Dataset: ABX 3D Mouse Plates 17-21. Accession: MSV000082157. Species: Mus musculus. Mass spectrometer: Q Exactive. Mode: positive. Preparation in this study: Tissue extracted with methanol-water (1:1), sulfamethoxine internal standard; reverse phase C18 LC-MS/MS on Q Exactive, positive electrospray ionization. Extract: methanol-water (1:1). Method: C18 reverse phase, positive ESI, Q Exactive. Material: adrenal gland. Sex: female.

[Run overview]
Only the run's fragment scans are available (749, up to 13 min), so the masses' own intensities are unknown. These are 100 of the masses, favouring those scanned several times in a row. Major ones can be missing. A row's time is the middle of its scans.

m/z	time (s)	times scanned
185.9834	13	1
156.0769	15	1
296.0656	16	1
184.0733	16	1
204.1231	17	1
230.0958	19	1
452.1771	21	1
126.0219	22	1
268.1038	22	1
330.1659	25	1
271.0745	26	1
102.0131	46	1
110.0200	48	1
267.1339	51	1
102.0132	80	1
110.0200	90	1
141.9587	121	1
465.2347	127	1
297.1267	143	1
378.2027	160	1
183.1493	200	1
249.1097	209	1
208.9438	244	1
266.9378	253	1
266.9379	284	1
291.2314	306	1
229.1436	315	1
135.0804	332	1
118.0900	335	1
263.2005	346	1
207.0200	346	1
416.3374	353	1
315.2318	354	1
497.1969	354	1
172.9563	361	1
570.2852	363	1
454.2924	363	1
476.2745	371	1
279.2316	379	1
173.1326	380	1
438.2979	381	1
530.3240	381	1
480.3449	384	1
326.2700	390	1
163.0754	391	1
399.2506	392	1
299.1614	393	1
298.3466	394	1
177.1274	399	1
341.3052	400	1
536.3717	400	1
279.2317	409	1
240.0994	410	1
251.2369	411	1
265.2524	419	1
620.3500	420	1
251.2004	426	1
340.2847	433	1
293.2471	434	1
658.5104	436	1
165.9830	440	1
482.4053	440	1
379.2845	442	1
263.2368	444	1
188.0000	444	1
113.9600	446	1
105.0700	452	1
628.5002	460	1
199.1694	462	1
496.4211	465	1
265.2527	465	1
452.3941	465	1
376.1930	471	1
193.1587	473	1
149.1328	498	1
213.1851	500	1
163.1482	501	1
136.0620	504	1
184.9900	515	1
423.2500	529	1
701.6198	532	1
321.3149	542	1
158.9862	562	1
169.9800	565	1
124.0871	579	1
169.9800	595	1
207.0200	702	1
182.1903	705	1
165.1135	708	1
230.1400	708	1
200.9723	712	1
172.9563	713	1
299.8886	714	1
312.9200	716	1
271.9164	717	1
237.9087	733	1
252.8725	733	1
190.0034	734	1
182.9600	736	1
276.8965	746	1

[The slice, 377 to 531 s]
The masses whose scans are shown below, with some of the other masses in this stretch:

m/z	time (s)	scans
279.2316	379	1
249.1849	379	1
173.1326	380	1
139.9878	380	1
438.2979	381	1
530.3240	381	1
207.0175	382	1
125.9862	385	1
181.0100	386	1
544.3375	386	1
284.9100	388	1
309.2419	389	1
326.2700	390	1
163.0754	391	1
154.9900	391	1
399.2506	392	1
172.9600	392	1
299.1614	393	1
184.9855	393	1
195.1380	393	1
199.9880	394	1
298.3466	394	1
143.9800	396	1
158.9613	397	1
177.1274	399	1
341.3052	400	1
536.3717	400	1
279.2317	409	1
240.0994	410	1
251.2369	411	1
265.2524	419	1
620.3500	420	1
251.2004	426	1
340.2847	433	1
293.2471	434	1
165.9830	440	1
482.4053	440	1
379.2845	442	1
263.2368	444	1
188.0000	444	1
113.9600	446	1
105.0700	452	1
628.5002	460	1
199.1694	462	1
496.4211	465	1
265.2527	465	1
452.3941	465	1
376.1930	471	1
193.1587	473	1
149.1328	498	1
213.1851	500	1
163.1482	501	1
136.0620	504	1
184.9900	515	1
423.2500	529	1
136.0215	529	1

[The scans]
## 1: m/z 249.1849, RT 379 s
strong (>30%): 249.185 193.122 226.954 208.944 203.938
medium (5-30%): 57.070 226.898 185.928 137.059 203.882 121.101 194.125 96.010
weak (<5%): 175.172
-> Likely 3',5'-Bis(tert-butyl)-4'-hydroxyacetophenone, CC(=O)c1cc(C(C)(C)C)c(O)c(C(C)(C)C)c1 (C16H24O2, [M+H]+).

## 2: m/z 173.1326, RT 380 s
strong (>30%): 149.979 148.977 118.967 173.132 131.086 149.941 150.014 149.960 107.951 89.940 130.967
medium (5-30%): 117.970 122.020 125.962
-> Ion formula C13H17+; adduct and structure open. This scan alone may not settle the call. Some main peaks are unassigned, so the spectrum may be mixed.

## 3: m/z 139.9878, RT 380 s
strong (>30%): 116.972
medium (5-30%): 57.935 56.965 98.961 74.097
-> Likely inorganic or metal-containing ion. (p = 0.80)

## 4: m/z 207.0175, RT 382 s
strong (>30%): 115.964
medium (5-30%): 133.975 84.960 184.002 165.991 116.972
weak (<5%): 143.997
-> Likely inorganic or metal-containing ion. (p = 0.80)

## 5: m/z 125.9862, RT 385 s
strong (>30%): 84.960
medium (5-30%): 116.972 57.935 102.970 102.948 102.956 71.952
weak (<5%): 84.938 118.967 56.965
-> Likely inorganic or metal-containing ion. (p = 0.80)

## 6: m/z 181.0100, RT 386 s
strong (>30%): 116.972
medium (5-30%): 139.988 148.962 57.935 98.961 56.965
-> Likely inorganic or metal-containing ion. (p = 0.80)

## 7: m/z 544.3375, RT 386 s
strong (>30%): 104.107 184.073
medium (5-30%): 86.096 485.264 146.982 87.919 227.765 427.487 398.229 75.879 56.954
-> Tentatively the lipid LPC 20:4 (C28H50NO7P, [M+H]+). (p = 0.59).
Fragment ions: 86.096 C5H12N+; 104.107 C5H14NO+; 184.073 C5H15NO4P+; 398.229 C17H37NO7P+

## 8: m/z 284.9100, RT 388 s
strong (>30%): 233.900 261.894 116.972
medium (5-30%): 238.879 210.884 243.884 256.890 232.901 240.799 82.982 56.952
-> Likely inorganic or metal-containing ion. (p = 0.80)

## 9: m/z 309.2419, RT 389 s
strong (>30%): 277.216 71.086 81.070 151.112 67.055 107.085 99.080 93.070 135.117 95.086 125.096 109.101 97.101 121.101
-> Likely the lipid FA 18:3;O methyl ester (C19H32O3, [M+H]+). (p = 0.74).
Fragment ions: 67.055 C5H7+; 71.086 C5H11+; 81.070 C6H9+; 93.070 C7H9+; 95.086 C7H11+; 97.101 C7H13+; 99.080 C6H11O+; 107.085 C8H11+; 109.101 C8H13+; 121.101 C9H13+; 125.096 C8H13O+; 135.117 C10H15+; 151.112 C10H15O+; 277.216 C18H29O2+ (CH4O lost)

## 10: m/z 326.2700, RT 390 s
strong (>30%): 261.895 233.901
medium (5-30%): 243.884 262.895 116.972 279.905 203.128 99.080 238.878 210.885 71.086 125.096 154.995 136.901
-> Ion formula C19H36NO3+; adduct and structure open. This scan alone may not settle the call. Some main peaks are unassigned, so the spectrum may be mixed.

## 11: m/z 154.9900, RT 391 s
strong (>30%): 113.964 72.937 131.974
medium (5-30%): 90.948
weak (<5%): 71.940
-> Likely inorganic or metal-containing ion. (p = 0.80)

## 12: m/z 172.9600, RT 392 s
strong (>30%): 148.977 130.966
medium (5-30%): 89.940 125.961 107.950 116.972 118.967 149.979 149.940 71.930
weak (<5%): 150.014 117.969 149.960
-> Likely inorganic or metal-containing ion. (p = 0.80)

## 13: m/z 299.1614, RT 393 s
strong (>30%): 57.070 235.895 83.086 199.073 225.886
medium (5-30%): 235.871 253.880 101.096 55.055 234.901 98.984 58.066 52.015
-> Likely Bis(2-butoxyethyl) hydrogen phosphate, CCCCOCCOP(=O)(O)OCCOCCCC (C12H27O6P, [M+H]+). (p = 0.87). Class: Organic phosphoric acids and derivatives.
Candidates for C12H27O6P [M+H]+, with the chance of each: Bis(2-butoxyethyl) hydrogen phosphate, CCCCOCCOP(=O)(O)OCCOCCCC (0.87); something else (0.13)
Fragment ions: 55.055 C4H7+; 57.070 C4H9+; 83.086 C6H11+; 98.984 H4O4P+; 101.096 C6H13O+; 199.073 C6H16O5P+

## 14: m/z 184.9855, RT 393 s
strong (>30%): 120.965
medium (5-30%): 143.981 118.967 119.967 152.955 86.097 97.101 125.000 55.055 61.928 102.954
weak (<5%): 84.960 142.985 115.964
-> Likely inorganic or metal-containing ion. (p = 0.80)

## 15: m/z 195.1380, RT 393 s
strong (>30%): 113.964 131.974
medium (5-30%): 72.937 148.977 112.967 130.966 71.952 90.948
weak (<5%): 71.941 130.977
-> C12H19O2+; most likely C12H18O2 as [M+H]+. No structure assigned. Some main peaks are unassigned, so the spectrum may be mixed.

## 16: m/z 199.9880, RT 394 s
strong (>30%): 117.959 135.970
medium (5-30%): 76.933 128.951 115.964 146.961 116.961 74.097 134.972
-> Likely inorganic or metal-containing ion. (p = 0.80)

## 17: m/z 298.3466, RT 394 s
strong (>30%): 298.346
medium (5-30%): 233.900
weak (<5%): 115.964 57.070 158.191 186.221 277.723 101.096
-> Ion formula C20H44N+; adduct and structure open. This scan alone may not settle the call.

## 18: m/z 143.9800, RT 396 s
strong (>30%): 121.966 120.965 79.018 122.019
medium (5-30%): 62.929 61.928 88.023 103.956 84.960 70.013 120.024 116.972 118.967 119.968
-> Likely inorganic or metal-containing ion. (p = 0.80)

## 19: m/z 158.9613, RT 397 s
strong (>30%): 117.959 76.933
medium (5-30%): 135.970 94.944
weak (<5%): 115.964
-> Likely salt cluster ion. (p = 0.80)

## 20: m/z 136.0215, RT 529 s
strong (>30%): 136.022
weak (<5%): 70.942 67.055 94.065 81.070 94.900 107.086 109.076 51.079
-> Likely inorganic or metal-containing ion. This scan alone may not settle the call. (p = 0.78)

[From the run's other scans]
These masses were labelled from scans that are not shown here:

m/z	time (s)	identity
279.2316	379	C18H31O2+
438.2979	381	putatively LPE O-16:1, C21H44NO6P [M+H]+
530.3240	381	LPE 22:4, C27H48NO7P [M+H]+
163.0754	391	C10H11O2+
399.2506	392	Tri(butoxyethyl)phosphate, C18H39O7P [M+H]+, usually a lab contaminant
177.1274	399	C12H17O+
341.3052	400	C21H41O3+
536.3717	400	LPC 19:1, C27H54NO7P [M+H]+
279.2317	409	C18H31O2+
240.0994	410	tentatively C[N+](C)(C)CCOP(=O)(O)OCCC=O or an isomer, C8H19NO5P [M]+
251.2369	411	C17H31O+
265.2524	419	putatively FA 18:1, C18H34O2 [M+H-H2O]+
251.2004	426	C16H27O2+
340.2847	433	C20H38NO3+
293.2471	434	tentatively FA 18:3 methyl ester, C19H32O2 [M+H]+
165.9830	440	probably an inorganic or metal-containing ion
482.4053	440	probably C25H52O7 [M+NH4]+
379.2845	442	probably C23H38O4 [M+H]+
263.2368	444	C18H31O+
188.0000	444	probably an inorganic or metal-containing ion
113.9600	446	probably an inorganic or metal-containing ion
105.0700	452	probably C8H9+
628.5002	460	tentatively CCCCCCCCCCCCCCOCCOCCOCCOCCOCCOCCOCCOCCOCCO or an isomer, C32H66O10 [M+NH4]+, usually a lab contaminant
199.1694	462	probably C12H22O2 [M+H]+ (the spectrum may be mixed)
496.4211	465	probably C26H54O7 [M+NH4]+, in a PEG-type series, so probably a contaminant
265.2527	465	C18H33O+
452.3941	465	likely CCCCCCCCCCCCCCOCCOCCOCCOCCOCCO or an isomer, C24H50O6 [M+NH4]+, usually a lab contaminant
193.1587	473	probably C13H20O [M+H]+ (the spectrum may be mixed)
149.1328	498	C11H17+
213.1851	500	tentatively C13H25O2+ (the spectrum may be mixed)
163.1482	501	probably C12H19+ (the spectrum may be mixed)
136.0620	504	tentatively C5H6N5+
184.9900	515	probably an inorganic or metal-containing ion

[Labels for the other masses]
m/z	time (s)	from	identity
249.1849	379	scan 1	likely 3',5'-Bis(tert-butyl)-4'-hydroxyacetophenone, C16H24O2 [M+H]+, usually a lab contaminant
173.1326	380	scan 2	probably C13H17+ (the spectrum may be mixed)
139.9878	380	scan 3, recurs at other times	probably an inorganic or metal-containing ion (perhaps background, or a peak's tail)
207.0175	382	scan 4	probably an inorganic or metal-containing ion
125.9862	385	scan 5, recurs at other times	probably an inorganic or metal-containing ion (perhaps background, or a peak's tail)
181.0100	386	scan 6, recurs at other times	probably an inorganic or metal-containing ion (perhaps background, or a peak's tail)
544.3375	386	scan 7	tentatively LPC 20:4, C28H50NO7P [M+H]+
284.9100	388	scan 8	probably an inorganic or metal-containing ion
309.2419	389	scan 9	likely FA 18:3;O methyl ester, C19H32O3 [M+H]+
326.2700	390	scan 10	probably C19H36NO3+ (the spectrum may be mixed)
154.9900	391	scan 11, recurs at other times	probably an inorganic or metal-containing ion (perhaps background, or a peak's tail)
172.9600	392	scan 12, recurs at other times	probably an inorganic or metal-containing ion (perhaps background, or a peak's tail)
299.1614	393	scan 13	likely Bis(2-butoxyethyl) hydrogen phosphate, C12H27O6P [M+H]+, usually a lab contaminant
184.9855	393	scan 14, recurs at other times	probably an inorganic or metal-containing ion (perhaps background, or a peak's tail)
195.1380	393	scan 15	probably C12H18O2 [M+H]+ (the spectrum may be mixed)
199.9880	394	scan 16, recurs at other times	probably an inorganic or metal-containing ion (perhaps background, or a peak's tail)
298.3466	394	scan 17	probably C20H44N+
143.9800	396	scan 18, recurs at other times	probably an inorganic or metal-containing ion (perhaps background, or a peak's tail)
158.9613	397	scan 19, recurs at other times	probably a salt cluster ion (perhaps background, or a peak's tail)
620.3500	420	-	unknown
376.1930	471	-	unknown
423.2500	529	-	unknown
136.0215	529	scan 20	probably an inorganic or metal-containing ion